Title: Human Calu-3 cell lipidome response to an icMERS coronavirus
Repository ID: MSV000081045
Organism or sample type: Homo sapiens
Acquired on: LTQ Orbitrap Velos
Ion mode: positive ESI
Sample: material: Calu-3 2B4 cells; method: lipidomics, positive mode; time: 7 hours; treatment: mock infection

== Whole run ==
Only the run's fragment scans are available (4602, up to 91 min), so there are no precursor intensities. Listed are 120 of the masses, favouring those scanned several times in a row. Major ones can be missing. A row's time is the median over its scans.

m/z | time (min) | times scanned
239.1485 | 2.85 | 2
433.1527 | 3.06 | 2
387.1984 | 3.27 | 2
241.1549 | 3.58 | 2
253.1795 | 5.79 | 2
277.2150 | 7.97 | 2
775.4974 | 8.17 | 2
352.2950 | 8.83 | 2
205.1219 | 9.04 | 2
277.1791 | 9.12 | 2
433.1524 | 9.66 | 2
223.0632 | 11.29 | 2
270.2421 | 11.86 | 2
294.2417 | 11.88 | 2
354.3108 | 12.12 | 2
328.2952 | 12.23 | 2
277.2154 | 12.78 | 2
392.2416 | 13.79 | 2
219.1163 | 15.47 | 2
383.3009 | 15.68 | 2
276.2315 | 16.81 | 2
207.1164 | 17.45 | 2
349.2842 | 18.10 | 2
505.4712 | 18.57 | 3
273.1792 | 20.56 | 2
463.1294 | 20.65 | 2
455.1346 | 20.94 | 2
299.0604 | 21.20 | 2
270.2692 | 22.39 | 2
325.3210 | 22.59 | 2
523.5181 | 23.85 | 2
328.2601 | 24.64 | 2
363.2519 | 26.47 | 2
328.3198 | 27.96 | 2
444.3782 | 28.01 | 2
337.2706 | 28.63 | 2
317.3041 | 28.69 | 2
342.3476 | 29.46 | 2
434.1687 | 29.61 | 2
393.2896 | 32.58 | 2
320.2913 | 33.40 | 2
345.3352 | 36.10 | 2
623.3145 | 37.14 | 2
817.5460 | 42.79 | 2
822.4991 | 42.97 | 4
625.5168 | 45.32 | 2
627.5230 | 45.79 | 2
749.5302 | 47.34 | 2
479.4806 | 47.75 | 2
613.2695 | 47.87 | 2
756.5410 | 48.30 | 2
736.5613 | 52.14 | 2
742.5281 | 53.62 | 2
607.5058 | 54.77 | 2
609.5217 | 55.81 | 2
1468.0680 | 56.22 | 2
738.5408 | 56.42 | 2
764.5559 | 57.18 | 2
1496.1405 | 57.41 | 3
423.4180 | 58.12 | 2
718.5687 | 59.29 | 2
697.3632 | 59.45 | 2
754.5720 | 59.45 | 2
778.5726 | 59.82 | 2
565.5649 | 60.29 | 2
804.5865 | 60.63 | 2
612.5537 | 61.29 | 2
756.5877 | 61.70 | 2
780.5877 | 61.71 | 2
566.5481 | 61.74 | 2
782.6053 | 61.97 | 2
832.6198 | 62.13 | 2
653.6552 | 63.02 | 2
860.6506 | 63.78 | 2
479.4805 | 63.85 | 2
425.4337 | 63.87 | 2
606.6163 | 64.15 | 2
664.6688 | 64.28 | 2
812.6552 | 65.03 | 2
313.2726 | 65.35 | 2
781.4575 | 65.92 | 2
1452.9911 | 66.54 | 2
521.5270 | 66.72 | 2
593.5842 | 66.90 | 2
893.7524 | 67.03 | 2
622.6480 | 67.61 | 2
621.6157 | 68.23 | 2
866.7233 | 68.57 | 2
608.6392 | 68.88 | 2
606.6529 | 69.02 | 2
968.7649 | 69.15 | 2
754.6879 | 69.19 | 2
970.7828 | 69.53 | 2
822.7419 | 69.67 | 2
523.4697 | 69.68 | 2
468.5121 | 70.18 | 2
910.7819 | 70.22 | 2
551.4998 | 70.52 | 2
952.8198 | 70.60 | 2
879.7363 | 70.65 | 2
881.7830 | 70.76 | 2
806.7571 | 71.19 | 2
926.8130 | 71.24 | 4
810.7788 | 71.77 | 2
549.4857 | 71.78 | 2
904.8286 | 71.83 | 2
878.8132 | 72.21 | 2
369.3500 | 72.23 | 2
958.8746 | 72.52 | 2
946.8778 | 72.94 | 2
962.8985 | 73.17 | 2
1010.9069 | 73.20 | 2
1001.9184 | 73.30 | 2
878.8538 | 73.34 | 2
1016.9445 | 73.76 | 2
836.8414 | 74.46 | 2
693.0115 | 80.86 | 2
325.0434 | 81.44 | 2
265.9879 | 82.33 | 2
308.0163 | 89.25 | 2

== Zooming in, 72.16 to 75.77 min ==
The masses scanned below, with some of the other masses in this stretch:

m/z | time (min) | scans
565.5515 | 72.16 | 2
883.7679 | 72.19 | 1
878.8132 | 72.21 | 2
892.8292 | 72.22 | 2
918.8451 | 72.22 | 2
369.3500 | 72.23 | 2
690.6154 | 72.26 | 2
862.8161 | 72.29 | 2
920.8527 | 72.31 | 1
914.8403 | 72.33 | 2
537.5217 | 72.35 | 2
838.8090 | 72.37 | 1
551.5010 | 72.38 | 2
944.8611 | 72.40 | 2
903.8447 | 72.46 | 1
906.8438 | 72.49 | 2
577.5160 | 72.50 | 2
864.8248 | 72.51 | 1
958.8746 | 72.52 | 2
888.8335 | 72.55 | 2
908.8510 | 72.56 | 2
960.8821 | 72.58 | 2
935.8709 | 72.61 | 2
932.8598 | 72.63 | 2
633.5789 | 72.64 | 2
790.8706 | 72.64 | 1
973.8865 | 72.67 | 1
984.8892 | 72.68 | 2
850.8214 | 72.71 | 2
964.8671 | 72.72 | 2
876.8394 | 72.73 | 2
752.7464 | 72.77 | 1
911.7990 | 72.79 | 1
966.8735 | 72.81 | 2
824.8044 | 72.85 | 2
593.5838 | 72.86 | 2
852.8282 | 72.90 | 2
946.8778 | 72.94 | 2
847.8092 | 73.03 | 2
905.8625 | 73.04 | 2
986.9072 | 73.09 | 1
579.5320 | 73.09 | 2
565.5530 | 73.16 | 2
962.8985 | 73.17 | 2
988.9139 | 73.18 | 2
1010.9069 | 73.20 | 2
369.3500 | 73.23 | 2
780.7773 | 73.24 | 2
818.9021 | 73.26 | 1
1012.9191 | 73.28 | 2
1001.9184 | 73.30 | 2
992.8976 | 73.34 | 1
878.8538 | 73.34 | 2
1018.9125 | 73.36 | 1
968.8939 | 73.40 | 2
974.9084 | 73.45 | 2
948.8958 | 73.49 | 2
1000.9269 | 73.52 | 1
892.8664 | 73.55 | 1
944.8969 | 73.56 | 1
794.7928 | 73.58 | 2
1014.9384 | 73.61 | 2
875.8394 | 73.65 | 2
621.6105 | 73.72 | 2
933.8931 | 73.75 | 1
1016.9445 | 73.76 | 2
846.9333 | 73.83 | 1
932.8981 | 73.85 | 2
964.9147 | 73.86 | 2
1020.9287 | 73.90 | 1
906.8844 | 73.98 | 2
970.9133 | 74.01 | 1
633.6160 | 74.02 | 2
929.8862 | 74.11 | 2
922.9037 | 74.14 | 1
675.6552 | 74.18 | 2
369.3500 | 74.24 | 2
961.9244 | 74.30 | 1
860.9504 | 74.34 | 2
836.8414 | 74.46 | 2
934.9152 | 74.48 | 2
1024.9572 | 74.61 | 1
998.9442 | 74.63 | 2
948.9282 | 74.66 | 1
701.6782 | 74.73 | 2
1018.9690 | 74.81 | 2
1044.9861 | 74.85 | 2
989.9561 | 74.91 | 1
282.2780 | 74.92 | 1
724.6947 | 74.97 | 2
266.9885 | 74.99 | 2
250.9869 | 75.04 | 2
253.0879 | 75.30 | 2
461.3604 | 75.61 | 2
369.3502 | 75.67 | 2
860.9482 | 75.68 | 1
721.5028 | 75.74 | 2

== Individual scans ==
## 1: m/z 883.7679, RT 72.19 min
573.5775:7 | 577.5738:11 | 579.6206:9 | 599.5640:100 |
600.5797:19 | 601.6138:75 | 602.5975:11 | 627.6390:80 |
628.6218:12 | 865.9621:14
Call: Tentative composition C55H104NaO6+. This scan alone may not settle the call.

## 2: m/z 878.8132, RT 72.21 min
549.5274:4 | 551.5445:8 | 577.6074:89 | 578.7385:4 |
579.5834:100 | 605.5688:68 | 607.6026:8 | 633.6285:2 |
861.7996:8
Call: Tentative composition C55H108NO6+. This scan alone may not settle the call.

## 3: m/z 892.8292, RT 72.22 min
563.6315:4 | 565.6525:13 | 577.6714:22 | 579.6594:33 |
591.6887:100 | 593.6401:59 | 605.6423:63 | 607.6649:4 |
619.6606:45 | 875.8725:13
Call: Tentative composition C56H110NO6+. This scan alone may not settle the call.

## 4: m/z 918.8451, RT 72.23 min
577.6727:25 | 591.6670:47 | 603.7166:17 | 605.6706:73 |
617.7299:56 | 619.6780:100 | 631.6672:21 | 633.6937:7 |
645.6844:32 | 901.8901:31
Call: Tentative composition C58H112NO6+.

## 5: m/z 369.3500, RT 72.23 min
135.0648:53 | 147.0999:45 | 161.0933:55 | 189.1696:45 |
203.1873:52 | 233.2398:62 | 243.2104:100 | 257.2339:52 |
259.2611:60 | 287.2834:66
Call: Tentative composition C27H45+. Some main peaks are unassigned, so the spectrum may be mixed.

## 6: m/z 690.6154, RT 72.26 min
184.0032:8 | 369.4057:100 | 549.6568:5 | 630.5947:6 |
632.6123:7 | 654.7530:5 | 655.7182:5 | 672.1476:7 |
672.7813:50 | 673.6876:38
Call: Tentative composition C47H80NO2+. This scan alone may not settle the call.

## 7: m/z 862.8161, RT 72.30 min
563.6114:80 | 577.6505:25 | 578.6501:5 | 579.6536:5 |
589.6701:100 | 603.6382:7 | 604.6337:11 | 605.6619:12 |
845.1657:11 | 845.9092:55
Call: Tentative composition C55H108NO5+. This scan alone may not settle the call.

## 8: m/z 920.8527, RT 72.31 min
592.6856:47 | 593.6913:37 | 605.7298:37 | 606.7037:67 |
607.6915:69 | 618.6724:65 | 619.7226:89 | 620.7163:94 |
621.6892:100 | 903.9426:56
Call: Tentative composition C58H112NO6+. The selected precursor is its M+2 isotope peak.

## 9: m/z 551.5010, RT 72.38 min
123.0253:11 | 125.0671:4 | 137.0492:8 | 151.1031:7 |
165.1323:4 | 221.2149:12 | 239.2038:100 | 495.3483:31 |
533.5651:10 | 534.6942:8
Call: Tentative composition C35H67O4+. This scan alone may not settle the call.

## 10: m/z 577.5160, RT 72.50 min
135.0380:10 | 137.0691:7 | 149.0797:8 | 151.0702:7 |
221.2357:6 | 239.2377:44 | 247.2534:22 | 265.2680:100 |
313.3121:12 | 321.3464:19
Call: Composition C37H69O4+; not identified further. This scan alone may not settle the call.

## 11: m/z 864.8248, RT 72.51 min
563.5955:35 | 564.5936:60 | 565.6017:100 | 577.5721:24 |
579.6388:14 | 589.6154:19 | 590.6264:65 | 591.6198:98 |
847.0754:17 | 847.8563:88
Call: Tentative composition C55H108NO5+. The selected precursor is its M+2 isotope peak.

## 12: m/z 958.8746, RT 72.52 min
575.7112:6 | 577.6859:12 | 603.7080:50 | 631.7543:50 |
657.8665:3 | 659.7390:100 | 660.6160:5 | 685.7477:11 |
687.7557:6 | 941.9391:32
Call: Tentative composition C61H116NO6+.

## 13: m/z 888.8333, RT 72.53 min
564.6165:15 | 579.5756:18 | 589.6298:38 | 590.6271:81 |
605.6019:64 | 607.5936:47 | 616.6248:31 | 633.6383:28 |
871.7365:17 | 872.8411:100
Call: Tentative composition C57H110NO5+.

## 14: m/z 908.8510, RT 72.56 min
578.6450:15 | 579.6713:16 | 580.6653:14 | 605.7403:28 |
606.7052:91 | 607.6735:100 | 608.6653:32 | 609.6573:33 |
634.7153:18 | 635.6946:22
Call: Tentative composition C57H112NO6+. The selected precursor is its M+2 isotope peak.

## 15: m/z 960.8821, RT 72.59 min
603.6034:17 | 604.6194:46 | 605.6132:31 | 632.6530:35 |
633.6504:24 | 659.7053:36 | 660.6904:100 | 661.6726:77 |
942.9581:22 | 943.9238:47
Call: Tentative composition C61H116NO6+. The selected precursor is its M+2 isotope peak.

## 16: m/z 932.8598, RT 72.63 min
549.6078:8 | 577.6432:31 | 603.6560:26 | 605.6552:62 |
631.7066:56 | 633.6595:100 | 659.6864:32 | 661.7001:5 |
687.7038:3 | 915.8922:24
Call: Tentative composition C59H114NO6+. This scan alone may not settle the call.

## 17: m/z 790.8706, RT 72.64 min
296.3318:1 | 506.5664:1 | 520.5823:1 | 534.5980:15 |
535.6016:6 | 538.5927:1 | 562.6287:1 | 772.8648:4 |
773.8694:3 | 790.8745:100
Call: [M+H]+ of C54H111NO; a weak lead is N,N-dioctadecyloctadecan-1-amine oxide, CCCCCCCCCCCCCCCCCC[N+]([O-])(CCCCCCCCCCCCCCCCCC)CCCCCCCCCCCCCCCCCC or something close to it.
Peak formulas, by exact mass: 296.3318 = C20H42N+; 506.5664 = C35H72N+; 520.5823 = C36H74N+; 534.5980 = C37H76N+; 538.5927 = C36H76NO+; 562.6287 = C39H80N+; 772.8648 = C54H110N+ (loss of H2O); 790.8745 = C54H112NO+ precursor

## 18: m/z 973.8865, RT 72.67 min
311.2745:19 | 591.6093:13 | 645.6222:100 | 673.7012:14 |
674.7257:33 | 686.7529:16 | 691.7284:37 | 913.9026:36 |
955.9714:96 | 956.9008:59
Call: Tentative composition C61H117N2O6+. This ion alone may not settle the call.

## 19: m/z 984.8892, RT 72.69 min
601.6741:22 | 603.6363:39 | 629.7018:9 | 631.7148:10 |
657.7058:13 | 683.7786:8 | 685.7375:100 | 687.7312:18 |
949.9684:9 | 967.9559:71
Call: Tentative composition C63H118NO6+. This scan alone may not settle the call.

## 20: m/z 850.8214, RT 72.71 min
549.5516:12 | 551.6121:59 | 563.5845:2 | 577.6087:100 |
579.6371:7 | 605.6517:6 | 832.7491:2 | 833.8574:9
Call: Tentative composition C54H108NO5+. This scan alone may not settle the call.

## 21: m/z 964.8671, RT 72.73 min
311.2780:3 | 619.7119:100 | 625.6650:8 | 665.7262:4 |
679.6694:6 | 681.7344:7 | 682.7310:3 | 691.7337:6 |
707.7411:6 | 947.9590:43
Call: Tentative composition C63H114NO5+.
Peak formulas, by exact mass: 619.7119 = C44H91+; 625.6650 = C45H85+; 691.7337 = C47H95O2+; 707.7411 = C51H95+

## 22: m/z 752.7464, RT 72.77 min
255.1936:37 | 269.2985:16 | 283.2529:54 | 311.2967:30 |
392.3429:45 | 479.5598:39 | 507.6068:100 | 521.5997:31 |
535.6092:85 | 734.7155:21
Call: Tentative composition C48H98NO4+. This scan alone may not settle the call.

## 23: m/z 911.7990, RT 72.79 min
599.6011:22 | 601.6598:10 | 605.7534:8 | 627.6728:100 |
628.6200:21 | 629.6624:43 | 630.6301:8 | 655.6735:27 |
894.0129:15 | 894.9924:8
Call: Composition C57H108NaO6+; not identified further. This scan alone may not settle the call.

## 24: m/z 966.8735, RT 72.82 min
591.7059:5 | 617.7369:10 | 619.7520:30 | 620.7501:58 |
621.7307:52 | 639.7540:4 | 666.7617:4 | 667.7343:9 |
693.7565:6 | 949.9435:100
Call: Tentative composition C63H114NO5+. The selected precursor is its M+2 isotope peak.

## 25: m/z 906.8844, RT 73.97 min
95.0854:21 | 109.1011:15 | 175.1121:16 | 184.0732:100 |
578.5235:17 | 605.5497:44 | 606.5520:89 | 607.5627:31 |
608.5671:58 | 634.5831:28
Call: By mass alone: 109.1011 C8H13+, 95.0854 C7H11+.

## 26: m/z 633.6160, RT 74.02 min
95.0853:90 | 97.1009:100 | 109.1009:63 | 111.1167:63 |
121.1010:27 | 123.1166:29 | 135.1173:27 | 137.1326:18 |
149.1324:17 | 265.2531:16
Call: Candidate ion formulas, none certain: C42H81O3+ 0.85. The first would be C42H80O3 as [M+H]+. Under C42H81O3+: assigned product ions: 265.2531 C18H33O+, 149.1324 C11H17+, 137.1326 C10H17+, 135.1173 C10H15+, 123.1166 C9H15+, 121.1010 C9H13+, 111.1167 C8H15+, 109.1009 C8H13+, 97.1009 C7H13+, 95.0853 C7H11+.

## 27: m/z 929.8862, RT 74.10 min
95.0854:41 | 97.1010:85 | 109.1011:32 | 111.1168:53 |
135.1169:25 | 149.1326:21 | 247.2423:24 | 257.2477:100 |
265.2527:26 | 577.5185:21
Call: Likely formula C61H116O5 ([M+H]+, ion C61H117O5+).
Peak formulas, by exact mass: 95.0854 = C7H11+; 97.1010 = C7H13+; 109.1011 = C8H13+; 111.1168 = C8H15+; 135.1169 = C10H15+; 149.1326 = C11H17+; 247.2423 = C18H31+; 257.2477 = C16H33O2+; 265.2527 = C18H33O+; 577.5185 = C37H69O4+

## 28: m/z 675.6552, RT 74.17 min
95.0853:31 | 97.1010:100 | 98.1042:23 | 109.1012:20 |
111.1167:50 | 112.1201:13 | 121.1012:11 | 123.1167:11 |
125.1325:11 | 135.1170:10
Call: By mass alone: 135.1170 C10H15+, 125.1325 C9H17+, 123.1167 C9H15+, 121.1012 C9H13+, 111.1167 C8H15+, 109.1012 C8H13+, 97.1010 C7H13+, 95.0853 C7H11+.

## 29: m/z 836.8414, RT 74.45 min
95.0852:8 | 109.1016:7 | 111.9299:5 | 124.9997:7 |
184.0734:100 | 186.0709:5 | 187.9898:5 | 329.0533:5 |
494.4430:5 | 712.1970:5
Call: By mass alone: 109.1016 C8H13+, 95.0852 C7H11+.

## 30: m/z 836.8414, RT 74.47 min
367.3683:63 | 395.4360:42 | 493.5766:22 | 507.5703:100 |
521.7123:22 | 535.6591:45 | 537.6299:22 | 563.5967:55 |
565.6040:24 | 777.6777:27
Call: Tentative composition C54H110NO4+.

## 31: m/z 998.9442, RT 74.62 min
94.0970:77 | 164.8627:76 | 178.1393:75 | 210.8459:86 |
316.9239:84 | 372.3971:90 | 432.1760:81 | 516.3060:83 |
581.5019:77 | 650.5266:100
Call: Tentative composition C65H124NO5+. This scan alone may not settle the call.

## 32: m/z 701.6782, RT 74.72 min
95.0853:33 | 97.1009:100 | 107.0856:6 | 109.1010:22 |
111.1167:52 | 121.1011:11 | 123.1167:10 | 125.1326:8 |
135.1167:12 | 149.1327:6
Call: Candidate ion formulas, none certain: C47H89O3+ 0.86. The first would be C47H88O3 as [M+H]+. Under C47H89O3+: assigned product ions: 149.1327 C11H17+, 135.1167 C10H15+, 125.1326 C9H17+, 123.1167 C9H15+, 121.1011 C9H13+, 111.1167 C8H15+, 109.1010 C8H13+, 107.0856 C8H11+, 97.1009 C7H13+, 95.0853 C7H11+.

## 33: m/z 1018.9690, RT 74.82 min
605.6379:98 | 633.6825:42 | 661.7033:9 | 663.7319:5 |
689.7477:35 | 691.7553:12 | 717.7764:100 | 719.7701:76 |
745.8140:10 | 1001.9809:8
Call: Tentative composition C65H128NO6+. This scan alone may not settle the call.

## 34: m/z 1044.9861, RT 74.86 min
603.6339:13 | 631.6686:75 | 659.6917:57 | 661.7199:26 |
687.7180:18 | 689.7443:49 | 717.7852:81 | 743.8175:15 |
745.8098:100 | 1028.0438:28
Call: Tentative composition C67H130NO6+.

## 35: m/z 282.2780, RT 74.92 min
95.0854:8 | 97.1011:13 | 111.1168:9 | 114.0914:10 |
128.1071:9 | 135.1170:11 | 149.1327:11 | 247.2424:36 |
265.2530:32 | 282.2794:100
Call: A weak lead: FA 18:1 amide, C18H35NO, [M+H]+.
Peak formulas, by exact mass: 95.0854 = C7H11+; 97.1011 = C7H13+; 111.1168 = C8H15+; 114.0914 = C6H12NO+; 128.1071 = C7H14NO+; 135.1170 = C10H15+; 149.1327 = C11H17+; 247.2424 = C18H31+ (loss of H2O + NH3); 265.2530 = C18H33O+ (loss of NH3); 282.2794 = C18H36NO+ precursor

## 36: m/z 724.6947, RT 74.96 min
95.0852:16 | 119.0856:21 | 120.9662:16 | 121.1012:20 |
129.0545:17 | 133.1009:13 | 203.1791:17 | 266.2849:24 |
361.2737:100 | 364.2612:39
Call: Tentative composition C49H90NO2+. This scan alone may not settle the call.

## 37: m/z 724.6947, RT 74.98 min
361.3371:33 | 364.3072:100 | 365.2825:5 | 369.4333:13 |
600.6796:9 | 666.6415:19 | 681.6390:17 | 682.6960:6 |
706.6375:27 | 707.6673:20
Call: Tentative composition C49H90NO2+. Some main peaks are unassigned, so the spectrum may be mixed.

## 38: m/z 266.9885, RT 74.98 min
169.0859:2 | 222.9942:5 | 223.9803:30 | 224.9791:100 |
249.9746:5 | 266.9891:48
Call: Reads as inorganic or metal-containing ion.

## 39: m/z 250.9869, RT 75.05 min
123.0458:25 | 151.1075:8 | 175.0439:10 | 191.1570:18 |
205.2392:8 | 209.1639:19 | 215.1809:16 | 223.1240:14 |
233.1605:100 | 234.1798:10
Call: Reads as inorganic or metal-containing ion. This scan alone may not settle the call.

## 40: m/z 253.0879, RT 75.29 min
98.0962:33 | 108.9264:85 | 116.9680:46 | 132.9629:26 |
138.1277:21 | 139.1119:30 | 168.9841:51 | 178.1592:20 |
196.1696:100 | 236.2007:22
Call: By mass alone: 139.1119 C9H15O+.

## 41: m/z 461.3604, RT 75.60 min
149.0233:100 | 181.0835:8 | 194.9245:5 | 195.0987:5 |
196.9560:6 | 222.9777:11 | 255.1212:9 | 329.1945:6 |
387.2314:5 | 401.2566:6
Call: Tentative composition C29H49O4+. This scan alone may not settle the call.
Peak formulas, by exact mass: 149.0233 = C8H5O3+
Ranked candidates for C29H48O4 [M+H]+: 1-O-decyl 2-O-undecyl benzene-1,2-dicarboxylate, CCCCCCCCCCCOC(=O)c1ccccc1C(=O)OCCCCCCCCCC: 0.19; 1-O-decyl 2-O-(9-methyldecyl) benzene-1,2-dicarboxylate, CCCCCCCCCCOC(=O)c1ccccc1C(=O)OCCCCCCCCC(C)C: 0.04; 1-O-hexadecyl 2-O-(3-methylbutyl) benzene-1,2-dicarboxylate, CCCCCCCCCCCCCCCCOC(=O)c1ccccc1C(=O)OCCC(C)C: 0.03; 2-O-(8-methylnonyl) 1-O-undecyl benzene-1,2-dicarboxylate, CCCCCCCCCCCOC(=O)c1ccccc1C(=O)OCCCCCCCC(C)C: 0.03; 2-O-hexan-3-yl 1-O-pentadecyl benzene-1,2-dicarboxylate, CCCCCCCCCCCCCCCOC(=O)c1ccccc1C(=O)OC(CC)CCC: 0.03; other: 0.68

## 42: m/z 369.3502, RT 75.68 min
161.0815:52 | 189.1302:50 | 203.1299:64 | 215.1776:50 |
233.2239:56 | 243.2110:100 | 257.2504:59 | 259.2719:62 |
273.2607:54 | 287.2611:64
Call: Tentative composition C27H45+. Some main peaks are unassigned, so the spectrum may be mixed.

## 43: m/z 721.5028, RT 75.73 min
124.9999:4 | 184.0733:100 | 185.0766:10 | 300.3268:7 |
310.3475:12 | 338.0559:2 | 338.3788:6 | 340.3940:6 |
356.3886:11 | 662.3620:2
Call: Candidate ion formulas, none certain: C37H75N2O7P2+ 0.12.

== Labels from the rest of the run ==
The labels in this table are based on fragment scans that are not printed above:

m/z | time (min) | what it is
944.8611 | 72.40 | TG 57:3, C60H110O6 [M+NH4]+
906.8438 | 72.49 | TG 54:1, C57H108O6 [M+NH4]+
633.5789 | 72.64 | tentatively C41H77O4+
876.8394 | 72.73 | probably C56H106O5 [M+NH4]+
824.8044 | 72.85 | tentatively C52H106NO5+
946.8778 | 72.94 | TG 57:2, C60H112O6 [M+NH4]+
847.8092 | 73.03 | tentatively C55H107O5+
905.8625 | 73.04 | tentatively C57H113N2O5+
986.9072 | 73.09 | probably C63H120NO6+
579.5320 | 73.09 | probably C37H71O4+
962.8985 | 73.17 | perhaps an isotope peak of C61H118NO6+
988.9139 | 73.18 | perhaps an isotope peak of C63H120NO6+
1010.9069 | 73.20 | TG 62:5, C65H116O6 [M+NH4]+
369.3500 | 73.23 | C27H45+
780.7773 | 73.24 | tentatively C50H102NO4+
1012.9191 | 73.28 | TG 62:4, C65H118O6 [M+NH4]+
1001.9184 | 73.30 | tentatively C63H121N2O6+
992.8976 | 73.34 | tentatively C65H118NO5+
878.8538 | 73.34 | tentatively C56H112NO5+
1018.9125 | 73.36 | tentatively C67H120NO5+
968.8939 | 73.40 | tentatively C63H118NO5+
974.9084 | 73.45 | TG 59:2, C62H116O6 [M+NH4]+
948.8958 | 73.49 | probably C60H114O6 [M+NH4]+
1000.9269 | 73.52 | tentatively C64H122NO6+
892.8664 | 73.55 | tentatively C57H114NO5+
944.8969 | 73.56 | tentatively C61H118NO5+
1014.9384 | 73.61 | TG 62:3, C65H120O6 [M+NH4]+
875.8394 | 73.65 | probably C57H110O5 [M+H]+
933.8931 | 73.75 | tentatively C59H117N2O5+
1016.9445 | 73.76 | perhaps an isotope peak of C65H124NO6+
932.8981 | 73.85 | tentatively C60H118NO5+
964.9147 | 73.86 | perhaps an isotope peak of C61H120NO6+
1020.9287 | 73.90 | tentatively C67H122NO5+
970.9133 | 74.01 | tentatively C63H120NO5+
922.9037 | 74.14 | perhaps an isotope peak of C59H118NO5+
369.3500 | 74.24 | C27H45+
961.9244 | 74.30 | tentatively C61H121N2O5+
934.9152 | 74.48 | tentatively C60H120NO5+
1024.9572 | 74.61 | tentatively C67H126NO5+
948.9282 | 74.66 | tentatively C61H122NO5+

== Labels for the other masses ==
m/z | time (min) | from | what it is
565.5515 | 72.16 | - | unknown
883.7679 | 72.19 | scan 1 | tentatively C55H104NaO6+
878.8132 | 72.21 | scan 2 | tentatively C55H108NO6+
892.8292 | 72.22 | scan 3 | tentatively C56H110NO6+
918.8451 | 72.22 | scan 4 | tentatively C58H112NO6+
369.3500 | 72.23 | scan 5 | tentatively C27H45+ (the spectrum may be mixed)
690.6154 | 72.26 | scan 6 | tentatively C47H80NO2+
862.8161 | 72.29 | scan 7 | tentatively C55H108NO5+
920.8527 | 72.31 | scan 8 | perhaps an isotope peak of C58H112NO6+
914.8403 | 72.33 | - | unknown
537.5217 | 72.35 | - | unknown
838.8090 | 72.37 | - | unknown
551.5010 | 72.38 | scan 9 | tentatively C35H67O4+
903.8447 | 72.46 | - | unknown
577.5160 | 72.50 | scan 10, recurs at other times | probably C37H69O4+ (perhaps background, or a peak's tail)
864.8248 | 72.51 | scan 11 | perhaps an isotope peak of C55H108NO5+
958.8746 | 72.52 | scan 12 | tentatively C61H116NO6+
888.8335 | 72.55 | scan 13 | tentatively C57H110NO5+
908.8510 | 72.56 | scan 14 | perhaps an isotope peak of C57H112NO6+
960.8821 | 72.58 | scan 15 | perhaps an isotope peak of C61H116NO6+
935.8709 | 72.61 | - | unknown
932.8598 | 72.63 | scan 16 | tentatively C59H114NO6+
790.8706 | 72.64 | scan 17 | tentatively N,N-dioctadecyloctadecan-1-amine oxide or an isomer, C54H111NO [M+H]+, usually a lab contaminant
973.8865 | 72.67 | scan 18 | tentatively C61H117N2O6+
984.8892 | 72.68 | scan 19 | tentatively C63H118NO6+
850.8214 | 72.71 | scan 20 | tentatively C54H108NO5+
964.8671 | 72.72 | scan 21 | tentatively C63H114NO5+
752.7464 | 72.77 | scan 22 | tentatively C48H98NO4+
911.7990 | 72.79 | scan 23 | probably C57H108NaO6+
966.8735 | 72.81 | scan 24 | perhaps an isotope peak of C63H114NO5+
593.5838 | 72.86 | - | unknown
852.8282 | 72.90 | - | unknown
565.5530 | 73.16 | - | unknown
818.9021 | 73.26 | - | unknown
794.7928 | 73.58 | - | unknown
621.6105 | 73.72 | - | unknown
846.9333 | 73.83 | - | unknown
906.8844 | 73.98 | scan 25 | unknown
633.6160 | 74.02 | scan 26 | unknown
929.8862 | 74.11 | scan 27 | probably C61H116O5 [M+H]+
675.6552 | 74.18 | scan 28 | unknown
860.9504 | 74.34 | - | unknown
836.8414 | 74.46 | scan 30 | tentatively C54H110NO4+
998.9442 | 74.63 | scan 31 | tentatively C65H124NO5+
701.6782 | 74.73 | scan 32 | unknown
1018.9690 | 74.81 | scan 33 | tentatively C65H128NO6+
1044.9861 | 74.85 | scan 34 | tentatively C67H130NO6+
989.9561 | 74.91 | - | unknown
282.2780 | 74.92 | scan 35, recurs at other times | tentatively FA 18:1 amide, C18H35NO [M+H]+, usually a lab contaminant (perhaps background, or a peak's tail)
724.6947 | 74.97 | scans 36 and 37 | tentatively C49H90NO2+
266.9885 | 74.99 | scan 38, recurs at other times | probably an inorganic or metal-containing ion (perhaps background, or a peak's tail)
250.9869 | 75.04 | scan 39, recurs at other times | probably an inorganic or metal-containing ion (perhaps background, or a peak's tail)
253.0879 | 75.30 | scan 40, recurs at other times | unknown (perhaps background, or a peak's tail)
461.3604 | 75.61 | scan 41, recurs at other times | tentatively C29H49O4+ (perhaps background, or a peak's tail)
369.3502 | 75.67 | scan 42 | tentatively C27H45+ (the spectrum may be mixed)
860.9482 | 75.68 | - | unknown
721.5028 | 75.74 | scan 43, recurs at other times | unknown (perhaps background, or a peak's tail)